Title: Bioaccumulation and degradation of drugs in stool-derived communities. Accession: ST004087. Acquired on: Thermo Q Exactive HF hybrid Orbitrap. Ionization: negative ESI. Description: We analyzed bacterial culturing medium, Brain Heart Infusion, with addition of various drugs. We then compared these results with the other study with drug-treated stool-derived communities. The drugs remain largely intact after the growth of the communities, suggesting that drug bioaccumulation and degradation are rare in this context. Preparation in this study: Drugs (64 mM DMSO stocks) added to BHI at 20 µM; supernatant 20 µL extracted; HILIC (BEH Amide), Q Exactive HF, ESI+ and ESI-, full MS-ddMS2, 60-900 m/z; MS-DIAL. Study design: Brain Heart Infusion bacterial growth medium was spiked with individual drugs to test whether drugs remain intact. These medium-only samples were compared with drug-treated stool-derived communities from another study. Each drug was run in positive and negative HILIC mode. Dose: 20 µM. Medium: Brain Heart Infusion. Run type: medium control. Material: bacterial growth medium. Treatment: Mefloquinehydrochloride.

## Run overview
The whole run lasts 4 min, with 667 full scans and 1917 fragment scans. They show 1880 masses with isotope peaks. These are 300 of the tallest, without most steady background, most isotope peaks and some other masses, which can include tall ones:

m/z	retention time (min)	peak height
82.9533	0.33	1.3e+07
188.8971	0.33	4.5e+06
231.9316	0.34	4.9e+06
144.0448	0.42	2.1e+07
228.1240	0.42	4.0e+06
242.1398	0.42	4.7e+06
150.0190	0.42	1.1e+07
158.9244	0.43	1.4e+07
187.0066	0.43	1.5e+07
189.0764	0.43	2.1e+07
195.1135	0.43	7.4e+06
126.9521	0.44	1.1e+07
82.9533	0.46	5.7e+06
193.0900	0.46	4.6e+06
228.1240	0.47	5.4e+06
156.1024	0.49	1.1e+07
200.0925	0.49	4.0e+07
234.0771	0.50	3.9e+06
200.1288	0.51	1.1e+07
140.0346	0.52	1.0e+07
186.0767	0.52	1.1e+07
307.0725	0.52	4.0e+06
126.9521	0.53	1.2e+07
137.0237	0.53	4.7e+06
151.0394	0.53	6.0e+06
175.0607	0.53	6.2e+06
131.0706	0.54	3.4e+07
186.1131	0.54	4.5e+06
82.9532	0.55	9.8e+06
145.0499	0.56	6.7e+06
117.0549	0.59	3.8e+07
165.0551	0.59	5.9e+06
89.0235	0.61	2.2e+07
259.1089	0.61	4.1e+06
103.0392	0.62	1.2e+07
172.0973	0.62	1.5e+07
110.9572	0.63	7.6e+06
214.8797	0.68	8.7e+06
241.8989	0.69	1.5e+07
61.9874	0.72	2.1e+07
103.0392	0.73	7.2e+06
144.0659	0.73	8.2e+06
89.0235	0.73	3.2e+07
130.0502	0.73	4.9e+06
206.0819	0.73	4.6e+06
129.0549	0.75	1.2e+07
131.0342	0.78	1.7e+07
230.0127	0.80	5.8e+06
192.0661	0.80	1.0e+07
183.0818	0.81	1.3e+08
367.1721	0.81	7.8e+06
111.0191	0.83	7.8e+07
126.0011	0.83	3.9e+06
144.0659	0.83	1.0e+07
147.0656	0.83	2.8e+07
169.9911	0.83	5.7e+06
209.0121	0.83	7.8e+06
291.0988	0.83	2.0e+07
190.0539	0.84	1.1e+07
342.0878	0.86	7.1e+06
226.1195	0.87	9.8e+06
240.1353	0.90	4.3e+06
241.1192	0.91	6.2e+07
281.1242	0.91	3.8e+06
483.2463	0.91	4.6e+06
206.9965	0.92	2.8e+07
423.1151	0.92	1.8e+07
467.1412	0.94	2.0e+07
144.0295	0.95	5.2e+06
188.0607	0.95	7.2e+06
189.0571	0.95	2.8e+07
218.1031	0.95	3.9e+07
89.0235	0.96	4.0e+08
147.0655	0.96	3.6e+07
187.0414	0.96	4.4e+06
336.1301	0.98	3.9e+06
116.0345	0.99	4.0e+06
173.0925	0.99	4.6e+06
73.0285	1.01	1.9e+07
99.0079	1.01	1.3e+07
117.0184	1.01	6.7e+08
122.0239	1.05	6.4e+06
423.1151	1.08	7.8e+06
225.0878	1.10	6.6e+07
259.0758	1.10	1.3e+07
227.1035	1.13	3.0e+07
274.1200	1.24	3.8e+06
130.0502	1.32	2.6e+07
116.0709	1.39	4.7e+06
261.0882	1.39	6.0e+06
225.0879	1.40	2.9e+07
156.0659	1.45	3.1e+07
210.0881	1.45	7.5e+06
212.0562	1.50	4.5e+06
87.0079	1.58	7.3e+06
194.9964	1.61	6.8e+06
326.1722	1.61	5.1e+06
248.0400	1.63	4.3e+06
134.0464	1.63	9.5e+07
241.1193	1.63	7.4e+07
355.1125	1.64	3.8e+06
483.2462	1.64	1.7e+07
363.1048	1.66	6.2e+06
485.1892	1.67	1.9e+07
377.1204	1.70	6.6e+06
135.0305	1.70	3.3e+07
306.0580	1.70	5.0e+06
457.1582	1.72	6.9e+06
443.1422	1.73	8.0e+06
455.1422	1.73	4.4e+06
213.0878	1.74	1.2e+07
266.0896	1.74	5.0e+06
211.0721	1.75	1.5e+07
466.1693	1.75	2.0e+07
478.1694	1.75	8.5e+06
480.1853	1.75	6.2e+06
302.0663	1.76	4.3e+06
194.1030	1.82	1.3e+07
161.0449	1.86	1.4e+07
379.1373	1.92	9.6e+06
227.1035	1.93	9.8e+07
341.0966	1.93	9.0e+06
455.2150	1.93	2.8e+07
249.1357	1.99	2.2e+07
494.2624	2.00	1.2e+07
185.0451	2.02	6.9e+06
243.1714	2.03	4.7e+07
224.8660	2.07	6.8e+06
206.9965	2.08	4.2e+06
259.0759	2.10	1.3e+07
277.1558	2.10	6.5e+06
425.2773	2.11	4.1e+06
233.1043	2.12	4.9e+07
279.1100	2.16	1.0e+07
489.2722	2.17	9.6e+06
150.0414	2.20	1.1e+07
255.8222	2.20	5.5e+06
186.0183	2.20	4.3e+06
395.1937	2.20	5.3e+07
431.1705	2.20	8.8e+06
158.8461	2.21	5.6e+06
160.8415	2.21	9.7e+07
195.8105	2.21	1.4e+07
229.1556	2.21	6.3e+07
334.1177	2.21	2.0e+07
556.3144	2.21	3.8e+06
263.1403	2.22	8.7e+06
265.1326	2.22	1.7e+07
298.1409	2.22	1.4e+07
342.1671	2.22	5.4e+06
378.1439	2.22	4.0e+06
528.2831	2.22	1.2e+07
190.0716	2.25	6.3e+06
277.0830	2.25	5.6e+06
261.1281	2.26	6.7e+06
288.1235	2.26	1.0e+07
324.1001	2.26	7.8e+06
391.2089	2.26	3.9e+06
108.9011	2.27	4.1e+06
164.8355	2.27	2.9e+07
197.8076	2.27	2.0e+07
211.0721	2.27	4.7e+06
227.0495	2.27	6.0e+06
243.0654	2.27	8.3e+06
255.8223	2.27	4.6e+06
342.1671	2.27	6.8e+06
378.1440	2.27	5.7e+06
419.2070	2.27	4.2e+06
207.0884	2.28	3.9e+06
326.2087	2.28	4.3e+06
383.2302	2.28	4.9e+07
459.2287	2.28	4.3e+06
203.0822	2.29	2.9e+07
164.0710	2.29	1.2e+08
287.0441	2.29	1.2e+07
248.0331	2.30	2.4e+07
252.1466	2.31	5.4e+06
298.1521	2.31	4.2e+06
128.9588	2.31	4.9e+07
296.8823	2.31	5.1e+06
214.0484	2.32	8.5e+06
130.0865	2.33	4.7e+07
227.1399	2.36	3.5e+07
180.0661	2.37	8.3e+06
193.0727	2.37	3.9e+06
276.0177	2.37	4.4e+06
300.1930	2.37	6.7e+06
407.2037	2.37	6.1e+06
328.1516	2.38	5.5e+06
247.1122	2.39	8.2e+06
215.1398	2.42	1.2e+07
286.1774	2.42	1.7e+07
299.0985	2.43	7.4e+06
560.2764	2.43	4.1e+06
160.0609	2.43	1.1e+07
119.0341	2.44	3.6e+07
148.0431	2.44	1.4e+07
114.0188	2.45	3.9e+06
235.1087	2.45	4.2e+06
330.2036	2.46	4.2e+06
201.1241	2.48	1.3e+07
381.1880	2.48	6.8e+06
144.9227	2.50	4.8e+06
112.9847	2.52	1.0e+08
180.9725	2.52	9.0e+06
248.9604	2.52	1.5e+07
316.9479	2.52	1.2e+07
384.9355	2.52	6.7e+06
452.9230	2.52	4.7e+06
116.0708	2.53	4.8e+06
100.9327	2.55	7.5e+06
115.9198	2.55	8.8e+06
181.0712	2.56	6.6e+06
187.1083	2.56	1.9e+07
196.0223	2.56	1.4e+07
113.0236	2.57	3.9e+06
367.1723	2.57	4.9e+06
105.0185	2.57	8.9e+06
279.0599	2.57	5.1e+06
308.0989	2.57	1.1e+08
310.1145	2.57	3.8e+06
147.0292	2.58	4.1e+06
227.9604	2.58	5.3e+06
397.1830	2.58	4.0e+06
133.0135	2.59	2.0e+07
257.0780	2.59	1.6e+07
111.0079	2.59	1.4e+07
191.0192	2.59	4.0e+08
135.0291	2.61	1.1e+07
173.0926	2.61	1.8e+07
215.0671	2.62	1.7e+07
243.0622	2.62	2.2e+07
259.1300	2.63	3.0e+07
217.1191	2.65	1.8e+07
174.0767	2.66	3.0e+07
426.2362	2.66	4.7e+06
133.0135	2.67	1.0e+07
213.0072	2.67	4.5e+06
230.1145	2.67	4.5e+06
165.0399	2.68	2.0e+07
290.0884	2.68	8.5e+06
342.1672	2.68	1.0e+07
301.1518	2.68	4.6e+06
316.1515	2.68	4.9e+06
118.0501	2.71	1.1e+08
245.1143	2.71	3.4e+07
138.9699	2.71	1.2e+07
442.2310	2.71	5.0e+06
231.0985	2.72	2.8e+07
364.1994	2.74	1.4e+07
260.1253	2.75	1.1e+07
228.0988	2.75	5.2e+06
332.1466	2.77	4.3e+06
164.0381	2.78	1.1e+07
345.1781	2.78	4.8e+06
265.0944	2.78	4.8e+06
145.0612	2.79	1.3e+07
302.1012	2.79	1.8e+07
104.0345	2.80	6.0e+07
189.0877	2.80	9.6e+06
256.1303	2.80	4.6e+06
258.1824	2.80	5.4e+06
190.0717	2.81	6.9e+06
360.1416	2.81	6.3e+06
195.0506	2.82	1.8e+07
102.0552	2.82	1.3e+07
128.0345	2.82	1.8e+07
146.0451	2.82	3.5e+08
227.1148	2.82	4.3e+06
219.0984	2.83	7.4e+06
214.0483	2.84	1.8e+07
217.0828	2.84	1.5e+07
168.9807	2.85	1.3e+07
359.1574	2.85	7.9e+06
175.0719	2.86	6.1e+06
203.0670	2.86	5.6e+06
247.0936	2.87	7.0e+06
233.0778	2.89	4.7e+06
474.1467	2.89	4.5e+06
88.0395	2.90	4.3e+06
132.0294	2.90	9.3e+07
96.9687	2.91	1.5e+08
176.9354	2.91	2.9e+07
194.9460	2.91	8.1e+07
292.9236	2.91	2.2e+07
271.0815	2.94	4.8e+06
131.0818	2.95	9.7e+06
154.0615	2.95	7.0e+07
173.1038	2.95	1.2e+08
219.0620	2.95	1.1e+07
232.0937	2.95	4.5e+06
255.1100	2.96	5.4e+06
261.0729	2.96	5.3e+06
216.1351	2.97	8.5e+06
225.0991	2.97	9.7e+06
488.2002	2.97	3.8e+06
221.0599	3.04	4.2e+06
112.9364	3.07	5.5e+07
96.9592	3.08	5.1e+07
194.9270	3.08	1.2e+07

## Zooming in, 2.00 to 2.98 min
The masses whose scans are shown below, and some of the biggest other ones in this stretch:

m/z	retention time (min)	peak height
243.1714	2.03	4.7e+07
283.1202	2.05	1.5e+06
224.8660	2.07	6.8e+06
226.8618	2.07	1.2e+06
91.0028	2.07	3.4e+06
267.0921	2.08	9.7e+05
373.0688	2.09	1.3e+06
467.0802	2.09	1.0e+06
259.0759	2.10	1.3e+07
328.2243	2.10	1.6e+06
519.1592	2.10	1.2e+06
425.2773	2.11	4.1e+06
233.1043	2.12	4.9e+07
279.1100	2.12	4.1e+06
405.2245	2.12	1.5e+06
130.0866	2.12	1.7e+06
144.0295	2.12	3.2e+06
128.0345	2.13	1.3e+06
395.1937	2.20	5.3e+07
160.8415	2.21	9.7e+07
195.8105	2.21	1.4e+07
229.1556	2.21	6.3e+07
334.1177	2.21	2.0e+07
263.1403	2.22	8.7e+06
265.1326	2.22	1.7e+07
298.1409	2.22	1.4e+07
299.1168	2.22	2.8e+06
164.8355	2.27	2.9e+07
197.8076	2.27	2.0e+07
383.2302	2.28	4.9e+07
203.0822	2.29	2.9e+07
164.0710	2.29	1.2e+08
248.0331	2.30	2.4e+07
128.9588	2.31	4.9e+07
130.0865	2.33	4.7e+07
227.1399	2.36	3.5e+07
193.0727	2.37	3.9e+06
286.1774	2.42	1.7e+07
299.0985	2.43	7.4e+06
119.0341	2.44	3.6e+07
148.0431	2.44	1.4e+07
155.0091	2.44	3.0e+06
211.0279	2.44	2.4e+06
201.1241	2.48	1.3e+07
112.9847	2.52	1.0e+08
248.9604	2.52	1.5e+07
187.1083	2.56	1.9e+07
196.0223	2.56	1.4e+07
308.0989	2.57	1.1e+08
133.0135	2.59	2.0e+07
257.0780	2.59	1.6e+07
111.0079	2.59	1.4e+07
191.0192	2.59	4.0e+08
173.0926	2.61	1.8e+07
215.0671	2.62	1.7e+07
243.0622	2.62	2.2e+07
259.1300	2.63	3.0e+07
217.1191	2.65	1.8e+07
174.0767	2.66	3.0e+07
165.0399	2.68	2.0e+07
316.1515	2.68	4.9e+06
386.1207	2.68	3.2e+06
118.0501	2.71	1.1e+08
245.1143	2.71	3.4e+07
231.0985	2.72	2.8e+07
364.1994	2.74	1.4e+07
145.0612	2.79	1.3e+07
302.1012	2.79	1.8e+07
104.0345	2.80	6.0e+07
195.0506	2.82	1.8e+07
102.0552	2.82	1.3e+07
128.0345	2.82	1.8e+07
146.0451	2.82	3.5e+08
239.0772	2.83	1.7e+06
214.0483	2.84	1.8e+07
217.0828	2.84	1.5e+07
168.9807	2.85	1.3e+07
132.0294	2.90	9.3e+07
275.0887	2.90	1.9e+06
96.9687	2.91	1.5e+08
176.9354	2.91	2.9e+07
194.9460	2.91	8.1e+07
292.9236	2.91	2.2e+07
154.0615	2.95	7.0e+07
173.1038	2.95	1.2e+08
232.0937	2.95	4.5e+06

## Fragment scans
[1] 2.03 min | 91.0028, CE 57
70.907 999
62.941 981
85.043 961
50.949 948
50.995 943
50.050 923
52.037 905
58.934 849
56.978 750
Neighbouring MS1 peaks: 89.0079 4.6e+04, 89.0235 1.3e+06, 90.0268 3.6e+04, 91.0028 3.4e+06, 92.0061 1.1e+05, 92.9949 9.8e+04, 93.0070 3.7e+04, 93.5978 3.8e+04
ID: Likely inorganic or metal-containing ion. A better scan would help confirm this. Estimated probability 0.78.

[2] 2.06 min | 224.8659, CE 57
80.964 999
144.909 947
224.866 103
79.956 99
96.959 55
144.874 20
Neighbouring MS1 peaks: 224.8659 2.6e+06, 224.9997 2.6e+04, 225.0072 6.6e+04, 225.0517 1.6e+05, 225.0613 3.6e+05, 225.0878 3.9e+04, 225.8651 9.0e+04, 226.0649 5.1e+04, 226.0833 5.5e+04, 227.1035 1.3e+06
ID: Likely inorganic or metal-containing ion. Estimated probability 0.80.

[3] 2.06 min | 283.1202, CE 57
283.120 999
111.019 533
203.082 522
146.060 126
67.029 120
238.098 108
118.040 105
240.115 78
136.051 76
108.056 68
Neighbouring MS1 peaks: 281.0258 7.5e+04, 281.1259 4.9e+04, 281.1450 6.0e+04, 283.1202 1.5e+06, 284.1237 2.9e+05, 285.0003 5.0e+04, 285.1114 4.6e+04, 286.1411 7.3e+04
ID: [M-H]- of C15H16N4O2; probably CYCLO(-HIS-PHE), O=C1NC(Cc2cnc[nH]2)C(=O)NC1Cc1ccccc1 or a near isomer. Estimated probability 0.74. Class: Carboxylic acids and derivatives.
Peaks: m/z 283.120 C15H15N4O2- (precursor); m/z 238.098 C14H12N3O- loss of CH3NO; m/z 203.082 C11H11N2O2- loss of C4H4N2; m/z 146.060 C9H8NO- loss of C6H7N3O; m/z 136.051 C6H6N3O- loss of C9H9NO; m/z 118.040 C6H4N3- loss of C9H11NO2; m/z 111.019 C4H3N2O2- loss of C11H12N2; m/z 108.056 C5H6N3- loss of C10H9NO2; m/z 67.029 C3H3N2-

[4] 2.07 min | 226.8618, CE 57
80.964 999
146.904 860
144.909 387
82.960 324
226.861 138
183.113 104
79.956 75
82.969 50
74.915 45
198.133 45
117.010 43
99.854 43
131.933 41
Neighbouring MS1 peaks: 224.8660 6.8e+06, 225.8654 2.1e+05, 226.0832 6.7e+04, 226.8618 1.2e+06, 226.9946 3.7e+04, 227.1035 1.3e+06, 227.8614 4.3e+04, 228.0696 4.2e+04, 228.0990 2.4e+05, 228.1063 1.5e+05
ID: Likely inorganic or metal-containing ion. Estimated probability 0.80. The spectrum may be mixed.

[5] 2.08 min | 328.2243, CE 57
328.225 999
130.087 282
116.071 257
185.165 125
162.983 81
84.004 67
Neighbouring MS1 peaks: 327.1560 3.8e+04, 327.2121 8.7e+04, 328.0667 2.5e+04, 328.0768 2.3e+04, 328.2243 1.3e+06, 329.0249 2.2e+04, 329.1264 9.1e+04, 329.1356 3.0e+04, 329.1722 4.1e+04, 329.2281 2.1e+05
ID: Ion C16H30N3O4-, likely [M-H]- of C16H31N3O4; structure open. A better scan would help confirm this. Estimated probability 0.93.
Peaks: m/z 328.225 C16H30N3O4- (precursor); m/z 185.165 C10H21N2O- loss of C6H9NO3; m/z 130.087 C6H12NO2- loss of C10H18N2O2; m/z 116.071 C5H10NO2-
Structure candidates for C16H31N3O4 [M-H]-, most likely first: Val-Val-Ile, CCC(C)C(NC(=O)C(NC(=O)C(N)C(C)C)C(C)C)C(=O)O, p=9%; Val-Val-Leu, CC(C)CC(NC(=O)C(NC(=O)C(N)C(C)C)C(C)C)C(=O)O, p=8%; none of these, p=83%

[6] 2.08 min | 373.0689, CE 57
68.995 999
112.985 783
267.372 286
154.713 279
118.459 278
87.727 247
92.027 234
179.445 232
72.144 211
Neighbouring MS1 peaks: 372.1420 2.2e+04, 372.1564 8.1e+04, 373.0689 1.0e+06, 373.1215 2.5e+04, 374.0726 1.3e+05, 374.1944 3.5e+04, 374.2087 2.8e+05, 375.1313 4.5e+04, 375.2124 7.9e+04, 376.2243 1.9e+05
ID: Tentatively PyroGlu-Met, CSCCC(NC(=O)C1CCC(=O)N1)C(=O)O or a related isomer (C10H16N2O4S, [M+CF3COO]-). Estimated probability 0.66. Class: Carboxylic acids and derivatives. This ion alone may not settle the call.
Peaks: m/z 68.995 CF3-

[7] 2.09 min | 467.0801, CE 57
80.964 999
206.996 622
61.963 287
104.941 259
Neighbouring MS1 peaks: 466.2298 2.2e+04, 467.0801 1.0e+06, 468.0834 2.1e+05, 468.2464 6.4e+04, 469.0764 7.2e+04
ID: Likely inorganic or metal-containing ion. Estimated probability 0.80.

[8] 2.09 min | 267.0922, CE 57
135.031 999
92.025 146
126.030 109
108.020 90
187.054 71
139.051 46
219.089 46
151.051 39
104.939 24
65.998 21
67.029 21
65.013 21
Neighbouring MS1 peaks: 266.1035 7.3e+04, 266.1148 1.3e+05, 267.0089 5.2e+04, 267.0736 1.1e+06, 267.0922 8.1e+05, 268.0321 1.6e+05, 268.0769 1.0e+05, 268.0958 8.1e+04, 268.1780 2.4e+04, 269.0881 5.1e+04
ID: Best ion formula, uncertain: C11H15N4O2S-. Estimated probability 0.58. The spectrum may be mixed.
Peaks: m/z 219.089 C10H11N4O2- loss of CH4S; m/z 187.054 C7H11N2O2S- loss of C4H4N2; m/z 139.051 C6H7N2O2- loss of C5H8N2S; m/z 135.031 C5H3N4O- loss of C6H12OS; m/z 126.030 C4H4N3O2- loss of C7H11NS; m/z 108.020 C4H2N3O- loss of C7H13NOS; m/z 92.025 C4H2N3- loss of C7H13NO2S
Structure candidates for C11H16N4O2S [M-H]-, most likely first: CSCCC1NC(=O)C(Cc2cnc[nH]2)NC1=O (in silico), p=14%; none of these, p=86%

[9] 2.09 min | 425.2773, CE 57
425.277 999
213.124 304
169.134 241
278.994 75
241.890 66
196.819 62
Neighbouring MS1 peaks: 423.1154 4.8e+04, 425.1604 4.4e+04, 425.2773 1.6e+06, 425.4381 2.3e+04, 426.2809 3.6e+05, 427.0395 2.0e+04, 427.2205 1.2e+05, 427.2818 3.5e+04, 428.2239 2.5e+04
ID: Ion C21H37N4O5-, likely [M-H]- of C21H38N4O5; structure open. A better scan would help confirm this. Estimated probability 0.89.
Peaks: m/z 425.277 C21H37N4O5- (precursor); m/z 213.124 C10H17N2O3-; m/z 169.134 C9H17N2O-
Structure candidates for C21H38N4O5 [M-H]-, most likely first: CC(C)CC(NC(=O)C(N)C(C)C)C(=O)N1CCCC1C(=O)NC(C(=O)O)C(C)C, p=6%; CC(C)CC(N)C(=O)NC(C(=O)N1CCCC1C(=O)NC(C(=O)O)C(C)C)C(C)C (in silico), p=3%; CCC(C)C(NC(=O)C(N)C(C)C)C(=O)N1CCCC1C(=O)NC(C(=O)O)C(C)C (in silico), p=3%; none of these, p=88%

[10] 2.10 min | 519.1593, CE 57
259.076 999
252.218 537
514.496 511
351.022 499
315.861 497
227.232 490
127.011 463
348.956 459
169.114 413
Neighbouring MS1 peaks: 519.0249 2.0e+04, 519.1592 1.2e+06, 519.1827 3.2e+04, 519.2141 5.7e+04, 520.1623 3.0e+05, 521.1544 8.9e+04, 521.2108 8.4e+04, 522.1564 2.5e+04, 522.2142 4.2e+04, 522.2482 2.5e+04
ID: Elutes with scan 6, and together they fit one molecule, C10H16N2O4S, as [M+CF3COO]- there and [2M-H]- here. Tentatively PyroGlu-Met, CSCCC(NC(=O)C1CCC(=O)N1)C(=O)O or a related isomer (C10H16N2O4S, [2M-H]-). Estimated probability 0.66. Class: Carboxylic acids and derivatives. This ion alone may not settle the call.
Peaks: m/z 351.022 C12H15O8S2- loss of C8H16N4; m/z 348.956 C8H5N4O8S2- loss of C12H26

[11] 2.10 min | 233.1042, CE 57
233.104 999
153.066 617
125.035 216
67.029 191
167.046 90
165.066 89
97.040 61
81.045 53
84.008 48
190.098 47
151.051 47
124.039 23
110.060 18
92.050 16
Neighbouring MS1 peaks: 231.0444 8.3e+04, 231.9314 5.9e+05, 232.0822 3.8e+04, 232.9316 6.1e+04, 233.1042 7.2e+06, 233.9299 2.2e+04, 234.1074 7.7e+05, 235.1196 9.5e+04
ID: Tentative: Cyclo(his-pro) (C11H14N4O2, [M-H]-), O=C1NC(Cc2cnc[nH]2)C(=O)N2CCCC12, or a close isomer. (Organic acids and derivatives / Carboxylic acids and derivatives).
Peaks: m/z 233.104 C11H13N4O2- (precursor); m/z 190.098 C10H12N3O- loss of HNCO; m/z 165.066 C8H9N2O2- loss of C3H4N2; m/z 153.066 C7H9N2O2- loss of C4H4N2; m/z 151.051 C7H7N2O2- loss of C4H6N2; m/z 125.035 C5H5N2O2- loss of C6H8N2; m/z 97.040 C4H5N2O- loss of C7H8N2O; m/z 84.008 C3H2NO2- loss of C8H11N3; m/z 81.045 C4H5N2- loss of C7H8N2O2; m/z 67.029 C3H3N2- loss of C8H10N2O2

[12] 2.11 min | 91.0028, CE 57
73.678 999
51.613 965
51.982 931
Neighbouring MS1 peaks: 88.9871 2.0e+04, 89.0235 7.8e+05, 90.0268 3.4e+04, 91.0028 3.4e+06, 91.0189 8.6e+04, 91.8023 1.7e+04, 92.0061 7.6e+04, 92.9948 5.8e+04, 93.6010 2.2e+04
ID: Likely inorganic or metal-containing ion. A better scan would help confirm this. Estimated probability 0.78.

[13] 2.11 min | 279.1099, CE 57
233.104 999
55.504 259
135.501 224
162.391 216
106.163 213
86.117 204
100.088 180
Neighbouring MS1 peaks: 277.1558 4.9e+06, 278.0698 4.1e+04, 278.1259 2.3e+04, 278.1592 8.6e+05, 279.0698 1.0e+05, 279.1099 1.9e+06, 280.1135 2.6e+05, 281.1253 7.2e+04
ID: Appears at about the same time as scan 11, and together they fit one molecule, C11H14N4O2, as [M-H]- there and [M+HCOO]- here. That would make the ion C12H15N4O4-.
Peaks: m/z 233.104 C11H13N4O2- loss of CH2O2; m/z 100.088 C4H10N3- loss of C8H5NO4

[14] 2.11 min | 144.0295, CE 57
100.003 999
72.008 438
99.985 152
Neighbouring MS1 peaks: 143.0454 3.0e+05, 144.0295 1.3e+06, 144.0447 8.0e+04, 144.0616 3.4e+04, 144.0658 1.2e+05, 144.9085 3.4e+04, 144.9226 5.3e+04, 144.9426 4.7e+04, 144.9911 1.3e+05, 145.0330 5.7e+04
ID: Ion C5H6NO4-, likely [M-H]- of C5H7NO4; structure open. Estimated probability 0.76.
Peaks: m/z 100.003 C3H2NO3- loss of C2H4O; m/z 72.008 C2H2NO2- loss of C3H4O2

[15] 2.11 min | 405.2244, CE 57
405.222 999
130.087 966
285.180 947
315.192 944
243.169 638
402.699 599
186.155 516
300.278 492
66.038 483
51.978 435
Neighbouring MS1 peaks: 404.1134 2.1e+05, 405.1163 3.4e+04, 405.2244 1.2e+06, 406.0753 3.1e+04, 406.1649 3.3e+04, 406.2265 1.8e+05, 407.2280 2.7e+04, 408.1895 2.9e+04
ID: Ion C18H33N2O8-, likely [M-H]- of C18H34N2O8; structure open. Estimated probability 0.77.
Peaks: m/z 405.222 C18H33N2O8- (precursor); m/z 315.192 C15H27N2O5- loss of C3H6O3; m/z 285.180 C14H25N2O4- loss of C4H8O4; m/z 243.169 C12H23N2O3- loss of C6H10O5; m/z 130.087 C6H12NO2-

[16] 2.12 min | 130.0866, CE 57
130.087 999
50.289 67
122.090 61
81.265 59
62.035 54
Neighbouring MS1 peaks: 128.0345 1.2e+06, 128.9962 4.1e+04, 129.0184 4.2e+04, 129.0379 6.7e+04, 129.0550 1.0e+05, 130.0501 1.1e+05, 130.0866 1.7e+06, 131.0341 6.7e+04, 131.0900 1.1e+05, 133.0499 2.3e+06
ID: Best ion formula, uncertain: C6H12NO2-. A better scan would help confirm this.

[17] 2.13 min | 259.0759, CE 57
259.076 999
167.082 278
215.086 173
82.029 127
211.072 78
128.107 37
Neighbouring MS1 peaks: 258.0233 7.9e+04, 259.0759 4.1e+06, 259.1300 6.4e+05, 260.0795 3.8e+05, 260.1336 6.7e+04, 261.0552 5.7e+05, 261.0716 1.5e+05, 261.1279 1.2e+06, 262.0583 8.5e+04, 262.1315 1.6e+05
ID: Elutes with scan 6, and together they fit one molecule, C10H16N2O4S, as [M+CF3COO]- there and [M-H]- here. [M-H]- of C10H16N2O4S; probably PyroGlu-Met, CSCCC(NC(=O)C1CCC(=O)N1)C(=O)O or a near isomer. Estimated probability 0.71. Class: Carboxylic acids and derivatives.
Peaks: m/z 259.076 C10H15N2O4S- (precursor); m/z 215.086 C9H15N2O2S- loss of CO2; m/z 211.072 C9H11N2O4- loss of CH4S; m/z 167.082 C8H11N2O2- loss of C2H4O2S; m/z 128.107 C7H14NO- loss of C3HNO3S; m/z 82.029 C4H4NO- loss of C6H11NO3S

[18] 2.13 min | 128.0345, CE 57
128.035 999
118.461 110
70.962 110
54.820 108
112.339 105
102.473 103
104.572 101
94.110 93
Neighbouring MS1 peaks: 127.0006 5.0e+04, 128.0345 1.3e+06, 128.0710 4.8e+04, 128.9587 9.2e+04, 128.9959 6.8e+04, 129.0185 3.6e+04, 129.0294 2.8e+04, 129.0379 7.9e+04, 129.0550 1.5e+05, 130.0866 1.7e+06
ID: Composition C5H6NO3-; not identified further. A better scan would help confirm this.

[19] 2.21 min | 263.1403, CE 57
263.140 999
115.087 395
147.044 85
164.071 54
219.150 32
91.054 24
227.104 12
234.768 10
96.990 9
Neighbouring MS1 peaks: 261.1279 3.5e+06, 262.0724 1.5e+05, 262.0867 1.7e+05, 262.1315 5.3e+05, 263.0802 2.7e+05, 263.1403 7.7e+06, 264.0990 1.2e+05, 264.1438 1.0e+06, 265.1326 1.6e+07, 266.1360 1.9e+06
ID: Level 2: Valylphenylalanine | C14H20N2O3 | [M-H]- | CC(C)C(N)C(=O)NC(Cc1ccccc1)C(=O)O. (Carboxylic acids and derivatives).
Peaks: m/z 263.140 C14H19N2O3- (precursor); m/z 219.150 C13H19N2O- loss of CO2; m/z 164.071 C9H10NO2- from *NC(Cc1ccccc1)C(=O)O; m/z 147.044 C9H7O2- from *C(Cc1ccccc1)C(=O)O; m/z 115.087 C5H11N2O- from *NC(=O)C(N)C(C)C; m/z 91.054 C7H7- from *Cc1ccccc1

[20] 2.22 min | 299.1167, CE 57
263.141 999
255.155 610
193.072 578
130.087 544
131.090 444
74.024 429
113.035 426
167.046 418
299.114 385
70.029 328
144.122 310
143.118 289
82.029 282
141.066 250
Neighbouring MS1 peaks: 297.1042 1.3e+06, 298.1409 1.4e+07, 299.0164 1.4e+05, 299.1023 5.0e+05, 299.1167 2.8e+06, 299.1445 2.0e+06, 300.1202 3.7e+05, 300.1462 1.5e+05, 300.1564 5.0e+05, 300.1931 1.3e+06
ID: Appears at about the same time as scan 19, and the two masses fit one molecule, C14H20N2O3, as [M-H]- there and [M+Cl]- here. Valylphenylalanine, CC(C)C(N)C(=O)NC(Cc1ccccc1)C(=O)O or a close isomer (C14H20N2O3, [M+Cl]-). Estimated probability 0.93. Class: Carboxylic acids and derivatives. This ion alone may not settle the call.
Peaks: m/z 299.114 C14H20ClN2O3- (precursor); m/z 263.141 C14H19N2O3- loss of HCl; m/z 193.072 C7H14ClN2O2- loss of C7H6O; m/z 143.118 C7H15N2O- loss of C7H5ClO2; m/z 141.066 C6H9N2O2- loss of C8H11ClO; m/z 130.087 C6H12NO2- loss of C8H8ClNO; m/z 113.035 C4H5N2O2- loss of C10H15ClO; m/z 82.029 C4H4NO-; m/z 74.024 C2H4NO2-; m/z 70.029 C3H4NO-

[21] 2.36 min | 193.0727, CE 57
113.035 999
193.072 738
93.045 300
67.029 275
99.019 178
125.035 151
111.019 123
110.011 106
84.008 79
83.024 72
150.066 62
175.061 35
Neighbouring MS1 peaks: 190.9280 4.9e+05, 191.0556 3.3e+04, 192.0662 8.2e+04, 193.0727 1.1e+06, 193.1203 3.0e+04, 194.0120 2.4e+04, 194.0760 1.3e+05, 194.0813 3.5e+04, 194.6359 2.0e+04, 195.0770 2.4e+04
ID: Composition C8H9N4O2-; not identified further. Estimated probability 1.00. Class: Carboxylic acids and derivatives.
Peaks: m/z 193.072 C8H9N4O2- (precursor); m/z 150.066 C7H8N3O- loss of HNCO; m/z 125.035 C5H5N2O2- loss of C3H4N2; m/z 113.035 C4H5N2O2- loss of C4H4N2; m/z 111.019 C4H3N2O2- loss of C4H6N2; m/z 99.019 C3H3N2O2- loss of C5H6N2; m/z 93.045 C5H5N2- loss of C3H4N2O2; m/z 84.008 C3H2NO2- loss of C5H7N3; m/z 83.024 C3H3N2O- loss of C5H6N2O; m/z 67.029 C3H3N2- loss of C5H6N2O2

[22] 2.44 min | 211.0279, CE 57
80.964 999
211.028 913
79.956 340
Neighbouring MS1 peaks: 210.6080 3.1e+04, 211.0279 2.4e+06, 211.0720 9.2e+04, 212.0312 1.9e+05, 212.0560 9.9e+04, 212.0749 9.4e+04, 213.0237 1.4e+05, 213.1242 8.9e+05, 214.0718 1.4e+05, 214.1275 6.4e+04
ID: Ion C6H11O6S-, likely [M-H]- of C6H12O6S; structure open. Estimated probability 0.96.
Peaks: m/z 211.028 C6H11O6S- (precursor); m/z 80.964 HO3S- loss of C6H10O3
Structure candidates for C6H12O6S [M-H]-, most likely first: CC1OC(CS(=O)(=O)O)C(O)C1O (in silico), p=8%; CC1(C)OCC(C(O)S(=O)(=O)O)O1, p=4%; none of these, p=88%

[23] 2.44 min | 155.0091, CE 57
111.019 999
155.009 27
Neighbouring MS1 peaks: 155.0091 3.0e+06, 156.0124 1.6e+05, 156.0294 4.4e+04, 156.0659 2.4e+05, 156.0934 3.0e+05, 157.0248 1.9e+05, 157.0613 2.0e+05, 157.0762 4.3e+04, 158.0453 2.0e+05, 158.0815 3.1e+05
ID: Ion C5H3N2O4-, likely [M-H]- of C5H4N2O4; structure open. Estimated probability 0.99.
Peaks: m/z 155.009 C5H3N2O4- (precursor); m/z 111.019 C4H3N2O2- loss of CO2
Structure candidates for C5H4N2O4 [M-H]-, most likely first: Orotic acid, O=C(O)c1cc(O)nc(O)n1, p=36%; none of these, p=64%

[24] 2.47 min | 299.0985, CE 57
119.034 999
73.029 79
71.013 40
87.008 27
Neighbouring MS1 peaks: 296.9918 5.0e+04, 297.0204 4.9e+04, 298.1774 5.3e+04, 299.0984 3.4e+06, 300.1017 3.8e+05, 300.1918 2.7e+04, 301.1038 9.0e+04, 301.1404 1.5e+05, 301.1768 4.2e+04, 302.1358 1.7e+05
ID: Composition C10H19O10-; not identified further. This ion alone may not settle the call. Estimated probability 0.91.
Peaks: m/z 119.034 C4H7O4- loss of C6H12O6; m/z 73.029 C3H5O2-; m/z 71.013 C3H3O2-

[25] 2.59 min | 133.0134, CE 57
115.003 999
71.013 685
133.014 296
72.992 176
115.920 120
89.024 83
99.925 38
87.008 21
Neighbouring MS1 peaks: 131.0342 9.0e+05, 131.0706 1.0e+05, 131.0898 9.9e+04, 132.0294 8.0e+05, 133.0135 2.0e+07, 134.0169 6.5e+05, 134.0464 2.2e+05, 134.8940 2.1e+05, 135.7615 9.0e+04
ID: Composition C4H5O5-; not identified further. Estimated probability 0.92.
Peaks: m/z 133.014 C4H5O5- (precursor); m/z 115.003 C4H3O4- loss of H2O; m/z 89.024 C3H5O3- loss of CO2; m/z 72.992 C2HO3- loss of C2H4O2; m/z 71.013 C3H3O2- loss of CH2O3

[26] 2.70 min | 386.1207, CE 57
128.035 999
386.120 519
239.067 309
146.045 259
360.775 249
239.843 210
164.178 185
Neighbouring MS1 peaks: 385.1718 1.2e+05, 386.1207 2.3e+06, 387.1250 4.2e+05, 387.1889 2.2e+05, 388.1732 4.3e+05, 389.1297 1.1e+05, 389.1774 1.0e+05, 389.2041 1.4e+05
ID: Composition C15H20N3O9-; not identified further. Estimated probability 0.99.
Peaks: m/z 386.120 C15H20N3O9- (precursor); m/z 239.067 C10H11N2O5- loss of C5H9NO4; m/z 146.045 C5H8NO4-; m/z 128.035 C5H6NO3-

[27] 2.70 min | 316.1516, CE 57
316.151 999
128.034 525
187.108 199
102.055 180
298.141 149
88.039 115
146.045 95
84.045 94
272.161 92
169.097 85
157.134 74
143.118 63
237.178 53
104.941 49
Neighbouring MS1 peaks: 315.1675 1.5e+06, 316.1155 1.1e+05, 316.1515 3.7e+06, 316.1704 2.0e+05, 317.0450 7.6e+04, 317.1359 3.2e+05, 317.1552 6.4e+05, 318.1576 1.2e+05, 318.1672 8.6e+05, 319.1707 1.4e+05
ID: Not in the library, but it fragments like Val-Glu (CC(C)C(N)C(=O)NC(CCC(=O)O)C(=O)O) offset by +71.0371 = +C3H5NO. That gives C13H23N3O6 ([M-H]-). The formula is firmer than the structure.
Peaks: m/z 316.151 C13H22N3O6- (precursor); m/z 298.141 C13H20N3O5- loss of H2O; m/z 272.161 C12H22N3O4- loss of CO2; m/z 187.108 C8H15N2O3- loss of C5H7NO3; m/z 169.097 C8H13N2O2- loss of C5H9NO4; m/z 157.134 C8H17N2O- loss of C5H5NO5; m/z 146.045 C5H8NO4- loss of C8H14N2O2; m/z 128.034 C5H6NO3- loss of C8H16N2O3; m/z 102.055 C4H8NO2-; m/z 84.045 C4H6NO-

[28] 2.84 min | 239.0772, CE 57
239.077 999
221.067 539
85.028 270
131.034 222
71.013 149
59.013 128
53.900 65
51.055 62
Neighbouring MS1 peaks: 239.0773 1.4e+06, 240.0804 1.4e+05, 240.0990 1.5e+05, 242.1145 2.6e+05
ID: Ion C8H15O8-, likely [M-H]- of C8H16O8; structure open. Estimated probability 0.97.
Peaks: m/z 239.077 C8H15O8- (precursor); m/z 221.067 C8H13O7- loss of H2O; m/z 131.034 C5H7O4- loss of C3H8O4; m/z 85.028 C4H5O2- loss of C4H10O6; m/z 71.013 C3H3O2- loss of C5H12O6; m/z 59.013 C2H3O2- loss of C6H12O6
Structure candidates for C8H16O8 [M-H]-, most likely first: 2,4,5,6,7,8-hexahydroxyoctanoic acid, O=C(O)C(O)CC(O)C(O)C(O)C(O)CO (in silico), p=9%; 3,4,5,6,7,8-hexahydroxyoctanoic acid, O=C(O)CC(O)C(O)C(O)C(O)C(O)CO, p=5%; O=C(O)C(O)(CC(O)CO)C(O)C(O)CO (in silico), p=3%; none of these, p=83%

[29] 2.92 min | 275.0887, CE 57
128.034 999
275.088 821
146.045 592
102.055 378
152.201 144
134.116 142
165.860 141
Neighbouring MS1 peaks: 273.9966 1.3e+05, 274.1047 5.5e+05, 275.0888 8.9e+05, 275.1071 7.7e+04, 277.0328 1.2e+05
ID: Composition C10H15N2O7-; not identified further. Estimated probability 1.00. Class: Carboxylic acids and derivatives.
Peaks: m/z 275.088 C10H15N2O7- (precursor); m/z 146.045 C5H8NO4- loss of C5H7NO3; m/z 128.034 C5H6NO3- loss of C5H9NO4; m/z 102.055 C4H8NO2- loss of C6H7NO5

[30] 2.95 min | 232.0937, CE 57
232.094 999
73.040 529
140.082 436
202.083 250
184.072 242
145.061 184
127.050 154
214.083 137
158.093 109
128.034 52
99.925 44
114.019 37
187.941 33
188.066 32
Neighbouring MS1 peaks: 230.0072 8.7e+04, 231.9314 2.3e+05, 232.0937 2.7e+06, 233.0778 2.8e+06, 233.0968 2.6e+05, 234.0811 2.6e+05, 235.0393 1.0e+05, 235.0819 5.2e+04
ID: Composition C8H14N3O5-; not identified further. Estimated probability 1.00. Class: Carboxylic acids and derivatives.
Peaks: m/z 232.094 C8H14N3O5- (precursor); m/z 214.083 C8H12N3O4- loss of H2O; m/z 202.083 C7H12N3O4- loss of CH2O; m/z 188.066 C6H10N3O4- loss of C2H4O; m/z 184.072 C7H10N3O3- loss of CH4O2; m/z 158.093 C6H12N3O2- loss of C2H2O3; m/z 145.061 C5H9N2O3- loss of C3H5NO2; m/z 140.082 C6H10N3O- loss of C2H4O4; m/z 128.034 C5H6NO3- loss of C3H8N2O2; m/z 127.050 C5H7N2O2- loss of C3H7NO3; m/z 114.019 C4H4NO3- loss of C4H10N2O2; m/z 73.040 C2H5N2O- loss of C6H9NO4

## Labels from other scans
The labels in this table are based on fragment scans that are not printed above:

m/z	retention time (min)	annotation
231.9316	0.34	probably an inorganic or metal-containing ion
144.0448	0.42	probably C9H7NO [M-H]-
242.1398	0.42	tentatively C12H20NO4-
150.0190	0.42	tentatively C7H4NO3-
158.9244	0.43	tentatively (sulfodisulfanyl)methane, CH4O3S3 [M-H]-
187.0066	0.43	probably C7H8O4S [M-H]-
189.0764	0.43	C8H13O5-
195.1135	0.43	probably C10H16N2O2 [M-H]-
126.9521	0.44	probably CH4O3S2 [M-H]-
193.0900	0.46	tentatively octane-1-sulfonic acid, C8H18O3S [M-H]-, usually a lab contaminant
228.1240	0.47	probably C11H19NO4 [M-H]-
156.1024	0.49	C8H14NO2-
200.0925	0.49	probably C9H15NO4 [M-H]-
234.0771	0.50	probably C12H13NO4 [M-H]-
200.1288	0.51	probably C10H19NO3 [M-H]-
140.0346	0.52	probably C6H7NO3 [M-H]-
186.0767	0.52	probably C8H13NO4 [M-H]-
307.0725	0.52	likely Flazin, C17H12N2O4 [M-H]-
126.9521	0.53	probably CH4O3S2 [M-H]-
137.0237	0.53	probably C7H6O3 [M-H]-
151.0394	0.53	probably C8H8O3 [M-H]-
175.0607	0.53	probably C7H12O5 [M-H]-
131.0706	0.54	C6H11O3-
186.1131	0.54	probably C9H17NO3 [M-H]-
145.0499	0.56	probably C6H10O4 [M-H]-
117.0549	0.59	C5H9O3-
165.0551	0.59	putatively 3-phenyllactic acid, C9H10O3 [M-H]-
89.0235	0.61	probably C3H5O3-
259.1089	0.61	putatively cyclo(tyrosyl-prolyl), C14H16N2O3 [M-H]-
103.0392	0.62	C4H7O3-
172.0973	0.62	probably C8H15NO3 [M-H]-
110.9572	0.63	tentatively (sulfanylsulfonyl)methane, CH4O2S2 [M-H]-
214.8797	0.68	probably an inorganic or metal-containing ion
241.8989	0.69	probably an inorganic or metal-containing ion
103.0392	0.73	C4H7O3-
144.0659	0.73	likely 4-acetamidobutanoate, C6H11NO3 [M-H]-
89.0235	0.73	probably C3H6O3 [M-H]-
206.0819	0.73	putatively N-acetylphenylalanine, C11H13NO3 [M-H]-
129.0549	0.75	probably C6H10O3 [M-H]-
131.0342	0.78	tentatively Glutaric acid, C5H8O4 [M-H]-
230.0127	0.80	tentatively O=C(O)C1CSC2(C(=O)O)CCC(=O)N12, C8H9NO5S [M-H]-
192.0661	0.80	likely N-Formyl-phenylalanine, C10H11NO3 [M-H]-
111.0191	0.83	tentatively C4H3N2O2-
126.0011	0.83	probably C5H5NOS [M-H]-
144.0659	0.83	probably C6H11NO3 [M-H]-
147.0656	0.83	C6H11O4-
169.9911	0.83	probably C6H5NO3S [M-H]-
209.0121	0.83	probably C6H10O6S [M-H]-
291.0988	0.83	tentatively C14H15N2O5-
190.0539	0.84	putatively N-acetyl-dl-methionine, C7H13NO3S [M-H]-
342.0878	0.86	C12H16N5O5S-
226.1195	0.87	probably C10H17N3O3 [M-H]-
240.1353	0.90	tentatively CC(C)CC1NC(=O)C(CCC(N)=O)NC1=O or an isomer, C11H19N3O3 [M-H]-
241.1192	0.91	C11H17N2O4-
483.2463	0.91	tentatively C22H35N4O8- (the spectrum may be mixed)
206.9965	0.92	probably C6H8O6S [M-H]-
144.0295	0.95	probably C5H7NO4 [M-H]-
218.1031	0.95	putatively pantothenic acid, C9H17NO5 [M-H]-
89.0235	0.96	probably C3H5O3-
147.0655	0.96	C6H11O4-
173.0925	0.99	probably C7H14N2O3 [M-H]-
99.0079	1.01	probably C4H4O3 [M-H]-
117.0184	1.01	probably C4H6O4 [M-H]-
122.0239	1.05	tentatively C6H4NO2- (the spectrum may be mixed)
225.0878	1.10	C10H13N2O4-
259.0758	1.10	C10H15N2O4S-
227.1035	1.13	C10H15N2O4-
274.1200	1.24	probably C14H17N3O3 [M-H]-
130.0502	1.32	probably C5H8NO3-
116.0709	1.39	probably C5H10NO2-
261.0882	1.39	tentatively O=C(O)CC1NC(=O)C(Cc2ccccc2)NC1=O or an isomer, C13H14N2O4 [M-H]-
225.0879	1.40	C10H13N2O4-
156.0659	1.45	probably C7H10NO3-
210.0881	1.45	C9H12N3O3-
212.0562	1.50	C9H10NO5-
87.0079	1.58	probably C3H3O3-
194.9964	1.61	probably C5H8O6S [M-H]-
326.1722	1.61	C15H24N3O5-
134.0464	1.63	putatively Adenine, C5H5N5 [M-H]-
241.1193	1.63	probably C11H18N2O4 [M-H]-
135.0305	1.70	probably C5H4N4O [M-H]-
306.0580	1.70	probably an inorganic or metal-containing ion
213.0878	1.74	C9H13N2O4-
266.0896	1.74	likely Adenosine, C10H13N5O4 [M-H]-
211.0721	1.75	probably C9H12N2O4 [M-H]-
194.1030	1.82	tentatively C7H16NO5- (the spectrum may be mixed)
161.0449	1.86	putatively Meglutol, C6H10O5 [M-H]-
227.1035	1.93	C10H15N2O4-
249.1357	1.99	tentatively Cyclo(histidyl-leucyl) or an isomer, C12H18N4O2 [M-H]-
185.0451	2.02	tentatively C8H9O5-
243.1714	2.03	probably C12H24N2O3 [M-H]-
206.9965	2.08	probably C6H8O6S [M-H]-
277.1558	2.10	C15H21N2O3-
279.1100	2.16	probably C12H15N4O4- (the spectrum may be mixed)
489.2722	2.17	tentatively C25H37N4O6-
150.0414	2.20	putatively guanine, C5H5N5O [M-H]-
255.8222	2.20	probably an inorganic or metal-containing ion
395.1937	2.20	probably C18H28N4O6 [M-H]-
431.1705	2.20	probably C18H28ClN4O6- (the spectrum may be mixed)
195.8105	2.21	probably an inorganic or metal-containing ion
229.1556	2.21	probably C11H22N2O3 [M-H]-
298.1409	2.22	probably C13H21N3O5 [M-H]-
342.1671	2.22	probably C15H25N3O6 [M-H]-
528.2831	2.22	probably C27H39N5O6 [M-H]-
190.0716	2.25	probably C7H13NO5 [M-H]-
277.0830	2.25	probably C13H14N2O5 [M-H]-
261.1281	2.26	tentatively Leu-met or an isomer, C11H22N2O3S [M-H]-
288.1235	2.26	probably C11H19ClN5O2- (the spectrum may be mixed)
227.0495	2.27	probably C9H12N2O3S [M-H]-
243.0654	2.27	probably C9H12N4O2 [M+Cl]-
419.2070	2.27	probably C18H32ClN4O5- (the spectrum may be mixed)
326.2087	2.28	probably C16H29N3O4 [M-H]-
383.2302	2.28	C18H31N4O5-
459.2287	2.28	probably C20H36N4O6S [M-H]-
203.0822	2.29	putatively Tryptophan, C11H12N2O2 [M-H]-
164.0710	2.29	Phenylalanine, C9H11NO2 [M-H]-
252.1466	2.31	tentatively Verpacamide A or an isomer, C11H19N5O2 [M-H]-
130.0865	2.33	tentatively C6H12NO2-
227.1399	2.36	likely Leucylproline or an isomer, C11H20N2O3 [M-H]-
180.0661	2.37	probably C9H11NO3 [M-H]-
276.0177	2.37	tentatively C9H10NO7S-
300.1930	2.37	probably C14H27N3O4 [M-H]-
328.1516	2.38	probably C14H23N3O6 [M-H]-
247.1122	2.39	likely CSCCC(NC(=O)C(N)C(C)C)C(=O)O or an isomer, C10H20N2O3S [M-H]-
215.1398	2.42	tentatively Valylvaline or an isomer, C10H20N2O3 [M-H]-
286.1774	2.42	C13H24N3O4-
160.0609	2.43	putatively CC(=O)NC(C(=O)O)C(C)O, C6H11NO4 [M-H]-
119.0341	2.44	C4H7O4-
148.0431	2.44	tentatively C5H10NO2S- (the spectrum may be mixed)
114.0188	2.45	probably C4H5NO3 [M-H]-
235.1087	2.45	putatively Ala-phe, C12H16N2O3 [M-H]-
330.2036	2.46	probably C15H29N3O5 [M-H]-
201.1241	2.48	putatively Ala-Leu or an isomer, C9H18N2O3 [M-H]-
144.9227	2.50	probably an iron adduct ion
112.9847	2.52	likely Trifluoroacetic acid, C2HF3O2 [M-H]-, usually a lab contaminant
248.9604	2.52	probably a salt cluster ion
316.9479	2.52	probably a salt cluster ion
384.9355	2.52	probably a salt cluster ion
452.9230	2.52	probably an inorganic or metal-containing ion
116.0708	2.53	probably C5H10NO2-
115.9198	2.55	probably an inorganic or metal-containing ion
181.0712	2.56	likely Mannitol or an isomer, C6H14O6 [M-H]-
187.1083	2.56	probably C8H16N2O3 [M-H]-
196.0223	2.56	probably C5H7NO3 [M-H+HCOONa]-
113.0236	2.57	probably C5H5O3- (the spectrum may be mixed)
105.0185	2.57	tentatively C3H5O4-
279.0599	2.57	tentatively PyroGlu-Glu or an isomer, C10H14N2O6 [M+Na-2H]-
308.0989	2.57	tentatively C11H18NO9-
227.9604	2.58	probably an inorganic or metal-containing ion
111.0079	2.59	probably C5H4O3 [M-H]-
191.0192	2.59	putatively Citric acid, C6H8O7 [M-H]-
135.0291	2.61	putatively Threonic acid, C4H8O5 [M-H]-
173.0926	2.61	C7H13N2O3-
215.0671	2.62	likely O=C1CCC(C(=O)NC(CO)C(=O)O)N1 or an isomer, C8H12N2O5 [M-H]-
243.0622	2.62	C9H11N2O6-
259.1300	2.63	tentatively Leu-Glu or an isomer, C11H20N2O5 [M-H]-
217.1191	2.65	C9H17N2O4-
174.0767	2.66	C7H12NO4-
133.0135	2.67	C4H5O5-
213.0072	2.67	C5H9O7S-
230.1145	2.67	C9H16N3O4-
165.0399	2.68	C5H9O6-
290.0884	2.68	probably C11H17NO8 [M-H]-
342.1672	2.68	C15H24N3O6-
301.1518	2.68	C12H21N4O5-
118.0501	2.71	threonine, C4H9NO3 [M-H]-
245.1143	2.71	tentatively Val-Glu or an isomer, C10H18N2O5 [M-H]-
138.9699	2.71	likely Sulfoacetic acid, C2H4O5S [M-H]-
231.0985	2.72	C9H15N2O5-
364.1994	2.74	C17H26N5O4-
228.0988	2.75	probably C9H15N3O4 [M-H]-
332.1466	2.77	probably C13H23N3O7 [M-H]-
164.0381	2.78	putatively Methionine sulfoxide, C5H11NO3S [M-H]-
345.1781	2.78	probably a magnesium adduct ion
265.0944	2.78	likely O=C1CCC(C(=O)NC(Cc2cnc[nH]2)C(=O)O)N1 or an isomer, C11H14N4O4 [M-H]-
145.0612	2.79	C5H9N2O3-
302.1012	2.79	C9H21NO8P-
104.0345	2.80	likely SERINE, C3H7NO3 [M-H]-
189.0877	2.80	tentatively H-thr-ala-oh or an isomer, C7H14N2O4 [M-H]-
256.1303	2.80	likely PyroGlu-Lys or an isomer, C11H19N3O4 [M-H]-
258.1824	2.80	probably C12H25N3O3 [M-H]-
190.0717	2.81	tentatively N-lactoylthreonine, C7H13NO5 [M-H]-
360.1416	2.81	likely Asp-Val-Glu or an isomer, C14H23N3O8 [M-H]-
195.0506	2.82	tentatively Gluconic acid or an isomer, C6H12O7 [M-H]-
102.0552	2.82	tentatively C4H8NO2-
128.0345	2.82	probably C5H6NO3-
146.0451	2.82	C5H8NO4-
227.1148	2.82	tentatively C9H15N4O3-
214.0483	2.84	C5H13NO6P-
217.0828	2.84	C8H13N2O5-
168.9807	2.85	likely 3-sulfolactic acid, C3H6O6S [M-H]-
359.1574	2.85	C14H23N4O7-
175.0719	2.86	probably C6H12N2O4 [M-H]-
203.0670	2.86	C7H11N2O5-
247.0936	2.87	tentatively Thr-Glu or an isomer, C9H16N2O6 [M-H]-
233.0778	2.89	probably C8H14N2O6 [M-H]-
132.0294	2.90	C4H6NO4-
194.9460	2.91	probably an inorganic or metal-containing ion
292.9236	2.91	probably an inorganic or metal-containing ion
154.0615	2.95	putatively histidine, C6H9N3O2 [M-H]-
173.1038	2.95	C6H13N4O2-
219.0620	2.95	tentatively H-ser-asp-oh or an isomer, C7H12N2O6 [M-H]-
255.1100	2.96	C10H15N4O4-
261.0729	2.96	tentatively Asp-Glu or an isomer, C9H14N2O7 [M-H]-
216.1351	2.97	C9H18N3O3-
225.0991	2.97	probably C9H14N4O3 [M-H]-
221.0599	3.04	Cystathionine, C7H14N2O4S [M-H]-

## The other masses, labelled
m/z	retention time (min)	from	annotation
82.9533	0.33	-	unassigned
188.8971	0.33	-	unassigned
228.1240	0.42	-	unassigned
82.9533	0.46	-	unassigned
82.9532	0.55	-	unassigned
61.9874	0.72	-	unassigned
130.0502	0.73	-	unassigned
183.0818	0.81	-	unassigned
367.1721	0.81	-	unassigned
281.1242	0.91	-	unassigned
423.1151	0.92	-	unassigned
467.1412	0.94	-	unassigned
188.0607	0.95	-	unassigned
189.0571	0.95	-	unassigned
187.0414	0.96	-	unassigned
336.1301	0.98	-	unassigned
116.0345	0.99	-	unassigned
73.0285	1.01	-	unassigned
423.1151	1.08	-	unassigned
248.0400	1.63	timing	probably [M+CF3COO]- of the molecule that gives 134.0464 (putatively Adenine)
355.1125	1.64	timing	probably [M+CF3COO]- of the molecule that gives 241.1193 (C11H18N2O4)
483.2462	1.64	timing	probably [2M-H]- of the molecule that gives 241.1193 (C11H18N2O4)
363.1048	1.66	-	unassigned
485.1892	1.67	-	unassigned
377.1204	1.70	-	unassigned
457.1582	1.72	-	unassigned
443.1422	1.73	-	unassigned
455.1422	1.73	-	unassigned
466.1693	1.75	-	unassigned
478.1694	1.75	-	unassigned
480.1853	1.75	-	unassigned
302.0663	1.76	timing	probably [M+Cl]- of the molecule that gives 266.0896 (likely Adenosine)
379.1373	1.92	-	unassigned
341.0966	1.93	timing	probably [M+CF3COO]- of the molecule that gives 227.1035 (C10H16N2O4)
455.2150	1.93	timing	probably [2M-H]- of the molecule that gives 227.1035 (C10H16N2O4)
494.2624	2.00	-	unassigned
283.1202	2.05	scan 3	likely CYCLO(-HIS-PHE) or an isomer, C15H16N4O2 [M-H]-
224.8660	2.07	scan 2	probably an inorganic or metal-containing ion
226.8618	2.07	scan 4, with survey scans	probably an isotope peak of 224.8660
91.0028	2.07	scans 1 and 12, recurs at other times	probably an inorganic or metal-containing ion (perhaps background, or a peak's tail)
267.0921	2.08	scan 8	tentatively C11H15N4O2S- (the spectrum may be mixed)
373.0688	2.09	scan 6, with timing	probably [M+CF3COO]- of the molecule that gives 259.0759 (likely PyroGlu-Met or an isomer)
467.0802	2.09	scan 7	probably an inorganic or metal-containing ion
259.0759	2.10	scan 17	likely PyroGlu-Met or an isomer, C10H16N2O4S [M-H]-
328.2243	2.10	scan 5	probably C16H31N3O4 [M-H]-
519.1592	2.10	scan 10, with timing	probably [2M-H]- of the molecule that gives 259.0759 (likely PyroGlu-Met or an isomer)
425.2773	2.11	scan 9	probably C21H38N4O5 [M-H]-
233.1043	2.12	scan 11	tentatively Cyclo(his-pro) or an isomer, C11H14N4O2 [M-H]-
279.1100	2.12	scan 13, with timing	probably [M+HCOO]- of the molecule that gives 233.1043 (tentatively Cyclo(his-pro) or an isomer)
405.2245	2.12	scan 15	probably C18H34N2O8 [M-H]-
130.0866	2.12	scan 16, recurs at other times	tentatively C6H12NO2- (perhaps background, or a peak's tail)
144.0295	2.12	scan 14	probably C5H7NO4 [M-H]-
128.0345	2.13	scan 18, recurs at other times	probably C5H6NO3- (perhaps background, or a peak's tail)
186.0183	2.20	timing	probably [M+Cl]- of the molecule that gives 150.0414 (putatively guanine)
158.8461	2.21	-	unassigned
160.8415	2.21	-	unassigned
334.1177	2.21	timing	probably [M+Cl]- of the molecule that gives 298.1409 (C13H21N3O5)
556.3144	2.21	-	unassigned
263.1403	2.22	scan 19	putatively Valylphenylalanine, C14H20N2O3 [M-H]-
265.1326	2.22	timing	probably [M+Cl]- of the molecule that gives 229.1556 (C11H22N2O3)
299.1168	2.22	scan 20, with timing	probably [M+Cl]- of the molecule that gives 263.1403 (putatively Valylphenylalanine)
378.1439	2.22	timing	probably [M+Cl]- of the molecule that gives 342.1671 (C15H25N3O6)
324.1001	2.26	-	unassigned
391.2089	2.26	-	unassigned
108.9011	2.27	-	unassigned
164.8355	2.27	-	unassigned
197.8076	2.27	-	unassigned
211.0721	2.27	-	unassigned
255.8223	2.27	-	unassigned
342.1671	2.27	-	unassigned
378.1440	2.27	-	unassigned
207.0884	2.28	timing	probably [M-H]- of the molecule that gives 243.0654 (C9H12N4O2)
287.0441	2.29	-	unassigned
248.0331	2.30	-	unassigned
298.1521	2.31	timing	probably [M+HCOO]- of the molecule that gives 252.1466 (tentatively Verpacamide A or an isomer)
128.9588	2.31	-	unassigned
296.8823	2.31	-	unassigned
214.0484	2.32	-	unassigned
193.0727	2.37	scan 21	C8H9N4O2-
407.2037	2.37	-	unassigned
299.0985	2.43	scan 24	probably C10H19O10-
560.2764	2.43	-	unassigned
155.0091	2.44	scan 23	probably C5H4N2O4 [M-H]-
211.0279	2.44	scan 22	probably C6H12O6S [M-H]-
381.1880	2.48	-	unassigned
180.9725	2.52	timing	probably [M-H+HCOONa]- of the molecule that gives 112.9847 (likely Trifluoroacetic acid), usually a lab contaminant
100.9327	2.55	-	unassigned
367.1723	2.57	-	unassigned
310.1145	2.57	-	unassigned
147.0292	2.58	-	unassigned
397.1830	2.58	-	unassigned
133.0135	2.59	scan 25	C4H5O5-
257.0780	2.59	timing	probably [M-H]- of the molecule that gives 279.0599 (tentatively PyroGlu-Glu or an isomer)
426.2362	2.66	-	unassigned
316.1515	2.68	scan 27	probably C13H23N3O6 [M-H]-
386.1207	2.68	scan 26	C15H20N3O9-
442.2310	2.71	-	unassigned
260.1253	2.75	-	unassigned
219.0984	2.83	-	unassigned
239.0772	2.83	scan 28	probably C8H16O8 [M-H]-
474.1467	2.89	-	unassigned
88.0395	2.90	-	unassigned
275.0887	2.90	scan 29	C10H15N2O7-
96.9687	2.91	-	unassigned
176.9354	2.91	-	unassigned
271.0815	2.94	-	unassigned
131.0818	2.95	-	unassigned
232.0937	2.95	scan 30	C8H14N3O5-
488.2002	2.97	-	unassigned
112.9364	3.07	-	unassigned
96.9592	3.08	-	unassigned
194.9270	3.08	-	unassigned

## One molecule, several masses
- At 1.63 min, 2 masses probably come from one molecule, putatively Adenine (C5H5N5): 134.0464 [M-H]- and 248.0400 [M+CF3COO]-.
- At 1.63 min, 3 masses probably come from one molecule, C11H18N2O4: 241.1193 [M-H]-, 355.1125 [M+CF3COO]- and 483.2462 [2M-H]-.
- At 1.74 min, 2 masses probably come from one molecule, likely Adenosine (C10H13N5O4): 266.0896 [M-H]- and 302.0663 [M+Cl]-.
- At 1.93 min, 3 masses probably come from one molecule, C10H16N2O4: 227.1035 [M-H]-, 341.0966 [M+CF3COO]- and 455.2150 [2M-H]-.
- At 2.10 min, 3 masses probably come from one molecule, likely PyroGlu-Met or an isomer (C10H16N2O4S): 259.0759 [M-H]-, 373.0688 [M+CF3COO]- and 519.1592 [2M-H]-.
- At 2.12 min, 2 masses probably come from one molecule, tentatively Cyclo(his-pro) or an isomer (C11H14N4O2): 233.1043 [M-H]- and 279.1100 [M+HCOO]-.
- At 2.20 min, 2 masses probably come from one molecule, putatively guanine (C5H5N5O): 150.0414 [M-H]- and 186.0183 [M+Cl]-.
- At 2.21 min, 2 masses probably come from one molecule, C11H22N2O3: 229.1556 [M-H]- and 265.1326 [M+Cl]-.
- At 2.22 min, 2 masses probably come from one molecule, putatively Valylphenylalanine (C14H20N2O3): 263.1403 [M-H]- and 299.1168 [M+Cl]-.
- At 2.22 min, 2 masses probably come from one molecule, C13H21N3O5: 298.1409 [M-H]- and 334.1177 [M+Cl]-.
- At 2.22 min, 2 masses probably come from one molecule, C15H25N3O6: 342.1671 [M-H]- and 378.1439 [M+Cl]-.
- At 2.27 min, 2 masses probably come from one molecule, C9H12N4O2: 243.0654 [M+Cl]- and 207.0884 [M-H]-.
- At 2.31 min, 2 masses probably come from one molecule, tentatively Verpacamide A or an isomer (C11H19N5O2): 252.1466 [M-H]- and 298.1521 [M+HCOO]-.
- At 2.52 min, 2 masses probably come from one molecule, likely Trifluoroacetic acid (C2HF3O2), usually a lab contaminant: 112.9847 [M-H]- and 180.9725 [M-H+HCOONa]-.
- At 2.57 min, 2 masses probably come from one molecule, tentatively PyroGlu-Glu or an isomer (C10H14N2O6): 279.0599 [M+Na-2H]- and 257.0780 [M-H]-.